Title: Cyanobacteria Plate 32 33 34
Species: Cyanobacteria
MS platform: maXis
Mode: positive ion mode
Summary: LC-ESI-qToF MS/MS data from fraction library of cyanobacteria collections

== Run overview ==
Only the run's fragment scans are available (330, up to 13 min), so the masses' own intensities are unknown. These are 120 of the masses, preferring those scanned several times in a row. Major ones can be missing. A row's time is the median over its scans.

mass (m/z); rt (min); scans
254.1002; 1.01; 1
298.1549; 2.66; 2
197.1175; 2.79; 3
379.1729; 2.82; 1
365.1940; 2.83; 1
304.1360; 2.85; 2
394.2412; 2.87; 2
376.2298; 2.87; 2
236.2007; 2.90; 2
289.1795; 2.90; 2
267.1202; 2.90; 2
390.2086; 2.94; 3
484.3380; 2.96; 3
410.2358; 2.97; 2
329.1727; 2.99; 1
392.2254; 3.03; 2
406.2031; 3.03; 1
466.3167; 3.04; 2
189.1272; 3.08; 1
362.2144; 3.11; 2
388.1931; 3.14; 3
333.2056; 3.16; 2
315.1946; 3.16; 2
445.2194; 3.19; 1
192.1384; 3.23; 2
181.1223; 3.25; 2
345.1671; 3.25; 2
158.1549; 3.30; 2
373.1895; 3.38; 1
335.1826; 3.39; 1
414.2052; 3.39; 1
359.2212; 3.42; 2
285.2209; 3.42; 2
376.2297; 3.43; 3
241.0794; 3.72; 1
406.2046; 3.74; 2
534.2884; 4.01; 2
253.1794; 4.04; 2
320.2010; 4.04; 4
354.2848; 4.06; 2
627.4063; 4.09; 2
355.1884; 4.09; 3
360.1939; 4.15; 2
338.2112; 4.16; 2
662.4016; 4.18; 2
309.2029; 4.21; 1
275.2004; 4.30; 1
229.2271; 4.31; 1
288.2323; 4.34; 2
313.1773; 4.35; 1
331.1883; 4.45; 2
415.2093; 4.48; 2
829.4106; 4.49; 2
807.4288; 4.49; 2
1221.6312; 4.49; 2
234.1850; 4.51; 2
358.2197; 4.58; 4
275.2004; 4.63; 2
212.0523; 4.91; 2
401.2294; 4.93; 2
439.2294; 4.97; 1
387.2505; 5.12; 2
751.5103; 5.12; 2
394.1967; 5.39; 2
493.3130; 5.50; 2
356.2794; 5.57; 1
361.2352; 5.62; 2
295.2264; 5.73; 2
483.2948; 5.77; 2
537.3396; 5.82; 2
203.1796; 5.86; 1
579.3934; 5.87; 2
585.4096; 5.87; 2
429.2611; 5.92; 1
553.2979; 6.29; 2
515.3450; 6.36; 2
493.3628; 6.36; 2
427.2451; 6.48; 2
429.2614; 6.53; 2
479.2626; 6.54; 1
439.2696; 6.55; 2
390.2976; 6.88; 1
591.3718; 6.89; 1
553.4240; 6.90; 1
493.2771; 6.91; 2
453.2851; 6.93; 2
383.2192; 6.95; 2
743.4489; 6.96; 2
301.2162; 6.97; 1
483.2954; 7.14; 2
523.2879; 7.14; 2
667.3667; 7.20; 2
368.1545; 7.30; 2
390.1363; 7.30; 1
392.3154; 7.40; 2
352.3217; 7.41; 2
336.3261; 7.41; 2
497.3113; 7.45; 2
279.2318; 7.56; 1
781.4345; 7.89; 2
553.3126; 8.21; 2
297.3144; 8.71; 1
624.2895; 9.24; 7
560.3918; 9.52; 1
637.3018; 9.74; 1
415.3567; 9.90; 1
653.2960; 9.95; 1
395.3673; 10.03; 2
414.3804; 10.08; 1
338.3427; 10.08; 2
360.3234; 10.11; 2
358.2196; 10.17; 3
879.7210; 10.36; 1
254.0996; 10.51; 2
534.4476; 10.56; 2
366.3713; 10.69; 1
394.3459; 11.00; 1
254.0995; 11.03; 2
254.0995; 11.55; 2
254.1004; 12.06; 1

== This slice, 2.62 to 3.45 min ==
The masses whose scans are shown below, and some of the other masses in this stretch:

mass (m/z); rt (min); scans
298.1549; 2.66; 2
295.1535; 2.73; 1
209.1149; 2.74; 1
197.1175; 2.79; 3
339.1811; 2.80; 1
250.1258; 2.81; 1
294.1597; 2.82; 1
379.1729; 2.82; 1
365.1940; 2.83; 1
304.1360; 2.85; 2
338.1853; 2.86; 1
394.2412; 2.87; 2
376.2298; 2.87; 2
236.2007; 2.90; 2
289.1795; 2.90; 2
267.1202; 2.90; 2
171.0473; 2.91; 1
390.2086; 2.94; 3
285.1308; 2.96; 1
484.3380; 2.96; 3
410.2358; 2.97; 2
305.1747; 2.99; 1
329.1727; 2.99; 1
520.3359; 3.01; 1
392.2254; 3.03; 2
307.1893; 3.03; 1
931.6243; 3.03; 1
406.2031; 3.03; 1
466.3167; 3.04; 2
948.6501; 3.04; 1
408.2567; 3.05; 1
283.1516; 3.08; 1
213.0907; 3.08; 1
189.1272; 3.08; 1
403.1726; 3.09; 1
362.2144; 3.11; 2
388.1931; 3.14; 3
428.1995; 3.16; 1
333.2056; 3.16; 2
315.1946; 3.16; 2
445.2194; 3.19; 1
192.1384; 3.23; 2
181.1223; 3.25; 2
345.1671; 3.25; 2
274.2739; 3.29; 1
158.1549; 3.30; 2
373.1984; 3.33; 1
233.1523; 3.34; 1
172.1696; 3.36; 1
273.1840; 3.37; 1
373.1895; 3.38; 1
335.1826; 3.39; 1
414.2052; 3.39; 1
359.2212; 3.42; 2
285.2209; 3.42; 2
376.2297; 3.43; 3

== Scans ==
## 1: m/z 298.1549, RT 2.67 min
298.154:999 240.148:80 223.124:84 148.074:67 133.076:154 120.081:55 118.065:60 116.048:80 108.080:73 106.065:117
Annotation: C17H20N3O2+; most likely C17H19N3O2 as [M+H]+. No structure assigned.
Peak assignments: m/z 298.154 C17H20N3O2+ (precursor) | m/z 223.124 C15H15N2+ loss of C2H5NO2 | m/z 133.076 C8H9N2+ | m/z 120.081 C8H10N+ | m/z 118.065 C8H8N+ | m/z 108.080 C7H10N+ | m/z 106.065 C7H8N+

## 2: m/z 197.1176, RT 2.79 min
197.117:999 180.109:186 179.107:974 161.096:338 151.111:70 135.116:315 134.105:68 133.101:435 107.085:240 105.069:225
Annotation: Likely Loliolide, CC1(C)CC(O)CC2(C)OC(=O)C=C12 (C11H16O3, [M+H]+).
Peak assignments: m/z 197.117 C11H17O3+ (precursor) | m/z 179.107 C11H15O2+ loss of H2O | m/z 161.096 C11H13O+ loss of 2 H2O | m/z 151.111 C10H15O+ loss of CH2O2 | m/z 135.116 C10H15+ loss of CH2O3 | m/z 133.101 C10H13+ loss of CH2O2 + H2O | m/z 107.085 C8H11+ loss of C3H6O3 | m/z 105.069 C8H9+ loss of C3H8O3
Candidates for C11H16O3 [M+H]+, with the chance of each: 0.82 Loliolide, CC1(C)CC(O)CC2(C)OC(=O)C=C12 | 0.18 not listed

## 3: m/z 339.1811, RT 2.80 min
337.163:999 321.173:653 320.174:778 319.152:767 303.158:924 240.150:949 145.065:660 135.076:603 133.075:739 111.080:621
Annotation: Ion formula probably C18H27O6+.

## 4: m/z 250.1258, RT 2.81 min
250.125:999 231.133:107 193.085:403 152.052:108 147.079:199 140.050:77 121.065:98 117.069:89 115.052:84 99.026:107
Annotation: Low-mass fragments fit 121.065 C8H9O+, 117.069 C9H9+. No formula scored well. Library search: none.

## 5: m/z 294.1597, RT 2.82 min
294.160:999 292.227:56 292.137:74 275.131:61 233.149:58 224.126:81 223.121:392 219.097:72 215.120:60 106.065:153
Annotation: Ion formula C18H20N3O+; adduct and structure open. This scan alone may not settle the call.

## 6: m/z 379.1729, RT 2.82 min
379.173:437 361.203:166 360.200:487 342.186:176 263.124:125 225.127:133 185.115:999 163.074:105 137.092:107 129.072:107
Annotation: No formula scored well. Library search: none.

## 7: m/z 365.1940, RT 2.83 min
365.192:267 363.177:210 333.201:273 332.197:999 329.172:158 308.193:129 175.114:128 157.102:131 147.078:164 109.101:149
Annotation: Ion formula probably C20H29O6+. The call may need more than this one scan.

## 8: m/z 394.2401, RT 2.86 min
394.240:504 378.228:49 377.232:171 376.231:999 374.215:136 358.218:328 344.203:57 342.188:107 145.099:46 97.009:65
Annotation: Losses from the precursor: H2O to 376.231, 2 H2O to 358.218. No formula scored well. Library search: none.

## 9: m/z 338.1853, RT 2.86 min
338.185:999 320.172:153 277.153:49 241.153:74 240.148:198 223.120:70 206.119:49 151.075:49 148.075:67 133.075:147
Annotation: Ion formula probably C20H24N3O2+. This scan alone may not settle the call.

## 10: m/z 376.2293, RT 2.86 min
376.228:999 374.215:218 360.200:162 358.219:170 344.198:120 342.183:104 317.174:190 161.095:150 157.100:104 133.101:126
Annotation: Losses from the precursor: H2O to 358.219. Low-mass fragments fit 133.101 C10H13+. No formula scored well. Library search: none.

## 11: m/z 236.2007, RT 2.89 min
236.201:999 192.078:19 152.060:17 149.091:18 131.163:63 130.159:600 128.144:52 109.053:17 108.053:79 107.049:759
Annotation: C15H26NO+; most likely C15H25NO as [M+H]+. No structure assigned.
Peak assignments: m/z 236.201 C15H26NO+ (precursor) | m/z 130.159 C8H20N+ | m/z 128.144 C8H18N+ | m/z 107.049 C7H7O+
Candidates for C15H25NO [M+H]+, with the chance of each: 0.18 2-[(dibutylamino)methyl]phenol, CCCCN(CCCC)Cc1ccccc1O | 0.07 2-[(octylamino)methyl]phenol, CCCCCCCCNCc1ccccc1O | 0.04 4-[(octylamino)methyl]phenol, CCCCCCCCNCc1ccc(O)cc1 | 0.04 2-[[bis(2-methylpropyl)amino]methyl]phenol, CC(C)CN(Cc1ccccc1O)CC(C)C | 0.03 2-[(2-ethylhexylamino)methyl]phenol, CCCCC(CC)CNCc1ccccc1O | 0.64 not listed

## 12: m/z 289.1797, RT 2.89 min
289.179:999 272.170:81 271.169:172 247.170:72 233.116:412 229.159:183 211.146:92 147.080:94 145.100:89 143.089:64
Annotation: Ion formula C18H25O3+; adduct and structure open.
Peak assignments: m/z 289.179 C18H25O3+ (precursor) | m/z 271.169 C18H23O2+ loss of H2O | m/z 247.170 C16H23O2+ loss of C2H2O | m/z 233.116 C14H17O3+ loss of C4H8 | m/z 229.159 C16H21O+ loss of C2H4O2 | m/z 147.080 C10H11O+

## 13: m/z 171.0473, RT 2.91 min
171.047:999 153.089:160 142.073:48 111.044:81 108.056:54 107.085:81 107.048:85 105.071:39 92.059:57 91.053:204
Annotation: Ion formula probably C8H11O2S+. The call may need more than this one scan.
Peak assignments: m/z 171.047 C8H11O2S+ (precursor) | m/z 111.044 C6H7O2+ loss of C2H4S | m/z 107.085 C8H11+ loss of O2S | m/z 107.048 C7H7O+ loss of CH4OS | m/z 91.053 C7H7+ loss of CH4O2S
Candidates for C8H10O2S [M+H]+, with the chance of each: 0.25 methyl p-tolyl sulfone, Cc1ccc(S(C)(=O)=O)cc1 | 0.05 1-methyl-2-methylsulfonylbenzene, Cc1ccccc1S(C)(=O)=O | 0.70 not listed

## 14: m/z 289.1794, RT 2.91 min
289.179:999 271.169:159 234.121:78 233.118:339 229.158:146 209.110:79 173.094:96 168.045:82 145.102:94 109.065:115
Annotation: Ion formula C18H25O3+; adduct and structure open.

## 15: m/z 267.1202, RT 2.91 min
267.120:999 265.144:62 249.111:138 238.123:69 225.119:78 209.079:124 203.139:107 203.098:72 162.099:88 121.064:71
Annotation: Ion formula probably C12H20NaO5+.

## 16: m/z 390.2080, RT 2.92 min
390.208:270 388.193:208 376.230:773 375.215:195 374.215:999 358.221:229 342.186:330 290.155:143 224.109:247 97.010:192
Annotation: No formula scored well. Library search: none.

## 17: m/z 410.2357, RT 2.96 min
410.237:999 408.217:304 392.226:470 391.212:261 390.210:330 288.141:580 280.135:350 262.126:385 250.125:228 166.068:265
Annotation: Ion formula probably C22H36NO4S+. This scan alone may not settle the call.
Peak assignments: m/z 410.237 C22H36NO4S+ (precursor) | m/z 392.226 C22H34NO3S+ loss of H2O | m/z 280.135 C15H22NO2S+ | m/z 262.126 C15H20NOS+ | m/z 250.125 C14H20NOS+ | m/z 166.068 C9H12NS+

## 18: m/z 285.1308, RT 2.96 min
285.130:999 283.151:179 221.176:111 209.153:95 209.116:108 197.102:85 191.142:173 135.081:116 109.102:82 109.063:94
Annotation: Low-mass fragments fit 135.081 C9H11O+, 109.102 C8H13+. No formula scored well. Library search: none.

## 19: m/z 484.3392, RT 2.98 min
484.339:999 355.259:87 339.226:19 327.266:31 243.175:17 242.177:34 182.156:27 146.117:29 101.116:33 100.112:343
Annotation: Low-mass fragments fit 100.112 C6H14N+. Formula candidates: C25H46N3O6+ 0.11. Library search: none.

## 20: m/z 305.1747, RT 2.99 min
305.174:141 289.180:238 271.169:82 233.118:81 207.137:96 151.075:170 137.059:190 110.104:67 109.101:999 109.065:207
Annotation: Ion formula C18H25O4+; adduct and structure open.
Peak assignments: m/z 305.174 C18H25O4+ (precursor) | m/z 233.118 C14H17O3+ loss of C4H8O | m/z 207.137 C13H19O2+ loss of C5H6O2 | m/z 151.075 C9H11O2+ | m/z 137.059 C8H9O2+ | m/z 109.101 C8H13+ | m/z 109.065 C7H9O+

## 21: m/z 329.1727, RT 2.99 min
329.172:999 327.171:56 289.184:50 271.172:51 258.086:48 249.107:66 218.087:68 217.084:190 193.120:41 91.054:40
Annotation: Ion formula probably C18H26NaO4+.

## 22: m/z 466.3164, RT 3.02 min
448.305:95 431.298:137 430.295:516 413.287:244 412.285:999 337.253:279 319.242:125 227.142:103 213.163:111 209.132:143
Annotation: C26H43NO6, seen as [M+H]+. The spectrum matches glycocholic acid, C12(C)C(O)CC3C(C(O)CC4CC(O)CCC43C)C1CCC2C(C)CCC(=O)NCC(=O)O (MSI level 2).
Peak assignments: m/z 448.305 C26H42NO5+ loss of H2O | m/z 430.295 C26H40NO4+ loss of 2 H2O | m/z 412.285 C26H38NO3+ loss of 3 H2O | m/z 337.253 C24H33O+ | m/z 319.242 C24H31+ | m/z 227.142 C16H19O+ | m/z 213.163 C16H21+ | m/z 209.132 C16H17+

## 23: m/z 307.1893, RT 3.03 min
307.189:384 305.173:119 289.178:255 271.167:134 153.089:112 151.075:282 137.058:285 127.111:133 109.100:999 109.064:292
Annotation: Ion formula C18H27O4+; adduct and structure open. This scan alone may not settle the call.
Peak assignments: m/z 307.189 C18H27O4+ (precursor) | m/z 289.178 C18H25O3+ loss of H2O | m/z 151.075 C9H11O2+ | m/z 127.111 C8H15O+ | m/z 109.100 C8H13+ | m/z 109.064 C7H9O+
Candidates for C18H26O4 [M+H]+, with the chance of each: 0.11 CC(=O)C=CC=C(C)C(=O)CC12OC1(C)CC(O)CC2(C)C | 0.03 CC1(C)CCCC(C)(C(=O)CCc2ccoc2)C1CC(=O)O | 0.86 not listed

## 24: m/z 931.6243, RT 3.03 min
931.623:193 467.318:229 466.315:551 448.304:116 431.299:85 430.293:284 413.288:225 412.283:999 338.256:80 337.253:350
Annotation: Appears at about the same time as scan 22, and the two masses fit one molecule, C26H43NO6, as [M+H]+ there and [2M+H]+ here. So this ion is probably C52H87N2O12+.
Peak assignments: m/z 931.623 C52H87N2O12+ (precursor) | m/z 466.315 C26H44NO6+ | m/z 448.304 C26H42NO5+ | m/z 430.293 C26H40NO4+ | m/z 412.283 C26H38NO3+ | m/z 337.253 C24H33O+

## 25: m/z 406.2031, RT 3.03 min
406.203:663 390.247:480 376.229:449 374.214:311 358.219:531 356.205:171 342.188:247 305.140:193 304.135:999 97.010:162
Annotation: Losses from the precursor: CH2O2 + H2O to 342.188. No formula scored well. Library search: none.

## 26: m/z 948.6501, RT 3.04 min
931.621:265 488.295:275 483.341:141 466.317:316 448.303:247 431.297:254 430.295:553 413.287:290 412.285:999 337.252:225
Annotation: Appears at about the same time as scan 22, and the two masses fit one molecule, C26H43NO6, as [M+H]+ there and [2M+NH4]+ here. [2M+NH4]+ of C26H43NO6; a weak lead is glycocholic acid, CC(CCC(=O)NCC(=O)O)C1CCC2C3C(O)CC4CC(O)CCC4(C)C3CC(O)C12C or something close to it. Another ion of the same compound would help confirm this.
Peak assignments: m/z 931.621 C52H87N2O12+ loss of NH3 | m/z 483.341 C26H47N2O6+ | m/z 466.317 C26H44NO6+ | m/z 430.295 C26H40NO4+ | m/z 412.285 C26H38NO3+ | m/z 337.252 C24H33O+

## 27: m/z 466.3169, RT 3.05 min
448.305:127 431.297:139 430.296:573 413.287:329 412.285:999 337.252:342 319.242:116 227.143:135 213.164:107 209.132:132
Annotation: Neutral formula C26H43NO6 ([M+H]+); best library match glycocholic acid, SMILES CC(CCC(=O)NCC(=O)O)C1CCC2C3C(O)CC4CC(O)CCC4(C)C3CC(O)C12C.
Peak assignments: m/z 448.305 C26H42NO5+ loss of H2O | m/z 430.296 C26H40NO4+ loss of 2 H2O | m/z 412.285 C26H38NO3+ loss of 3 H2O | m/z 337.252 C24H33O+ | m/z 319.242 C24H31+ | m/z 227.143 C16H19O+ | m/z 213.164 C16H21+ | m/z 209.132 C16H17+

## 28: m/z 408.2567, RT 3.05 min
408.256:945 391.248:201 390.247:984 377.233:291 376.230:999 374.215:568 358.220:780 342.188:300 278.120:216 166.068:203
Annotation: Losses from the precursor: H2O to 390.247, CH4O to 376.230. Formula candidates: C23H38NO3S+ 0.74. Under C23H38NO3S+: assigned ions: 390.247 C23H36NO2S+, 376.230 C22H34NO2S+, 374.215 C22H32NO2S+, 358.220 C22H32NOS+, 342.188 C21H28NOS+, 278.120 C15H20NO2S+, 166.068 C9H12NS+. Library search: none.

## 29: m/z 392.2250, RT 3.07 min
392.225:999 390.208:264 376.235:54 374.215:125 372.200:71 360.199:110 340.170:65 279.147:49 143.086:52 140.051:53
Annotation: Losses from the precursor: H2O to 374.215, CH4O to 360.199. Low-mass fragments fit 143.086 C11H11+. No formula scored well. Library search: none.

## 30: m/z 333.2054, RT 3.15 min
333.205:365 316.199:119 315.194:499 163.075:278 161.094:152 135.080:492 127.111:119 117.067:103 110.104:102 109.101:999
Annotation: Ion formula C20H29O4+; adduct and structure open.
Peak assignments: m/z 315.194 C20H27O3+ loss of H2O | m/z 163.075 C10H11O2+ | m/z 135.080 C9H11O+ | m/z 127.111 C8H15O+ | m/z 109.101 C8H13+

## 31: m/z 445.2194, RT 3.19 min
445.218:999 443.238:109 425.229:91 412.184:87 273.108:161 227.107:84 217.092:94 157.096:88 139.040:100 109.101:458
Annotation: Low-mass fragments fit 139.040 C7H7O3+, 109.101 C8H13+. No formula scored well. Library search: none.

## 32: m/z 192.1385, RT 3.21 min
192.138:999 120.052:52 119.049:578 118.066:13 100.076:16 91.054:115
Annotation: Ion formula C12H18NO+; adduct and structure open.
Peak assignments: m/z 192.138 C12H18NO+ (precursor) | m/z 119.049 C8H7O+ loss of C4H11N | m/z 91.054 C7H7+

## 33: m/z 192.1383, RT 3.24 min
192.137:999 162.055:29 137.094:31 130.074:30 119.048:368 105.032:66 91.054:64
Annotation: Ion formula C12H18NO+; adduct and structure open.
Peak assignments: m/z 192.137 C12H18NO+ (precursor) | m/z 119.048 C8H7O+ loss of C4H11N | m/z 91.054 C7H7+

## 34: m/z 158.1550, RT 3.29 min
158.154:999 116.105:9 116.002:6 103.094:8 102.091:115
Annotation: C9H20NO+; most likely C9H19NO as [M+H]+. No structure assigned.
Peak assignments: m/z 158.154 C9H20NO+ (precursor) | m/z 102.091 C5H12NO+ loss of C4H8
Candidates for C9H19NO [M+H]+, with the chance of each: 0.06 N-(2-methylpropyl)pentanamide, CCCCC(=O)NCC(C)C | 0.03 N,N-dibutylformamide, CCCCN(C=O)CCCC | 0.03 3-methyl-N-(2-methylpropyl)butanamide, CC(C)CNC(=O)CC(C)C | 0.88 not listed

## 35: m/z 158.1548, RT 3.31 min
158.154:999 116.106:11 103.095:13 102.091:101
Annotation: C9H20NO+; most likely C9H19NO as [M+H]+. No structure assigned.
Peak assignments: m/z 158.154 C9H20NO+ (precursor) | m/z 116.106 C6H14NO+ loss of C3H6 | m/z 102.091 C5H12NO+ loss of C4H8
Candidates for C9H19NO [M+H]+, with the chance of each: 0.06 N-(2-methylpropyl)pentanamide, CCCCC(=O)NCC(C)C | 0.03 N,N-dibutylformamide, CCCCN(C=O)CCCC | 0.03 3-methyl-N-(2-methylpropyl)butanamide, CC(C)CNC(=O)CC(C)C | 0.88 not listed

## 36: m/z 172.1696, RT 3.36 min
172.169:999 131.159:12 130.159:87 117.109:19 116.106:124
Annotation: C10H22NO+; most likely C10H21NO as [M+H]+. No structure assigned. Class: Carboxylic acids and derivatives.
Peak assignments: m/z 172.169 C10H22NO+ (precursor) | m/z 130.159 C8H20N+ loss of C2H2O | m/z 116.106 C6H14NO+ loss of C4H8
Candidates for C10H21NO [M+H]+, with the chance of each: 0.38 N,N-Dibutylacetamide, CCCCN(CCCC)C(C)=O | 0.62 not listed

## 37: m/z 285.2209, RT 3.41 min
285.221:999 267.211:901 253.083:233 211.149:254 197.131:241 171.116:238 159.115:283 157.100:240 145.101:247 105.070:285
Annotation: Ion formula C20H29O+; adduct and structure open.
Peak assignments: m/z 285.221 C20H29O+ (precursor) | m/z 267.211 C20H27+ loss of H2O | m/z 211.149 C16H19+ loss of C4H10O | m/z 197.131 C15H17+ loss of C5H12O | m/z 171.116 C13H15+ | m/z 145.101 C11H13+ | m/z 105.070 C8H9+

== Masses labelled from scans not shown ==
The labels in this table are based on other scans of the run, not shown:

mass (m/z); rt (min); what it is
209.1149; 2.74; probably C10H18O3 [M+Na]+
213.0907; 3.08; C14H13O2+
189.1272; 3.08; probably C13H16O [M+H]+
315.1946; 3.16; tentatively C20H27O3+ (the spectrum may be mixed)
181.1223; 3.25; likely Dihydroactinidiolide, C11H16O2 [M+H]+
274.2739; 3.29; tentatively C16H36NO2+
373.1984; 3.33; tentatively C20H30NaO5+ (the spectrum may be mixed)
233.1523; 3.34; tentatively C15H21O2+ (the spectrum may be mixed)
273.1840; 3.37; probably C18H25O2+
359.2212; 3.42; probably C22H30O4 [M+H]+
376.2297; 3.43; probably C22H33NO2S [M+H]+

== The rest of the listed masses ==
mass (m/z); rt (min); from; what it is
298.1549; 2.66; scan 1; probably C17H19N3O2 [M+H]+
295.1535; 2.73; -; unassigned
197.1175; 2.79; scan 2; likely Loliolide, C11H16O3 [M+H]+
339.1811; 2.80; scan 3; tentatively C18H27O6+
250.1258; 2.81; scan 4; unassigned
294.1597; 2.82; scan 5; probably C18H20N3O+
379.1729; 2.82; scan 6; unassigned
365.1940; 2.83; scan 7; tentatively C20H29O6+
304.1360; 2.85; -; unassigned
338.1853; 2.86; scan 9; tentatively C20H24N3O2+
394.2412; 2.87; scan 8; unassigned
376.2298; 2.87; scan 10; unassigned
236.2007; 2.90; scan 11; probably C15H25NO [M+H]+
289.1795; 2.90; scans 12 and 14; C18H25O3+
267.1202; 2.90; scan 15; tentatively C12H20NaO5+
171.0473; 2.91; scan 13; tentatively C8H11O2S+
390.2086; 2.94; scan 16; unassigned
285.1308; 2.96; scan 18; unassigned
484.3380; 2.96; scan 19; unassigned
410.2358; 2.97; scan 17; tentatively C22H36NO4S+
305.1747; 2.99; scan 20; C18H25O4+
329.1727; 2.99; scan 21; tentatively C18H26NaO4+
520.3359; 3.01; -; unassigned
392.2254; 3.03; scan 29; unassigned
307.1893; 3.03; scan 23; probably C18H27O4+
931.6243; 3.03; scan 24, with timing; probably [2M+H]+ of the molecule that gives 466.3167 (putatively glycocholic acid)
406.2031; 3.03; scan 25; unassigned
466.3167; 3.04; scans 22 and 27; putatively glycocholic acid, C26H43NO6 [M+H]+
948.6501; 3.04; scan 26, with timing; probably [2M+NH4]+ of the molecule that gives 466.3167 (putatively glycocholic acid)
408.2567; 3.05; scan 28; unassigned
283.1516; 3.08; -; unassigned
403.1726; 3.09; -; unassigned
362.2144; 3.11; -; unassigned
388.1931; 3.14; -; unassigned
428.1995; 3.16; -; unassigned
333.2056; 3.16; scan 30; C20H29O4+
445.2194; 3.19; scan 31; unassigned
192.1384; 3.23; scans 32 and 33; C12H18NO+
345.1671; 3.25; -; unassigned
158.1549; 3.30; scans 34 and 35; probably C9H19NO [M+H]+
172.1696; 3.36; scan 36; probably C10H21NO [M+H]+
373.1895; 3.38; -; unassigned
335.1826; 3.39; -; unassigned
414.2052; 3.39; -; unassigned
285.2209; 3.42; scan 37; C20H29O+

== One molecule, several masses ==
- At 3.04 min, 3 masses probably come from one molecule, putatively glycocholic acid (C26H43NO6): 466.3167 [M+H]+, 931.6243 [2M+H]+ and 948.6501 [2M+NH4]+.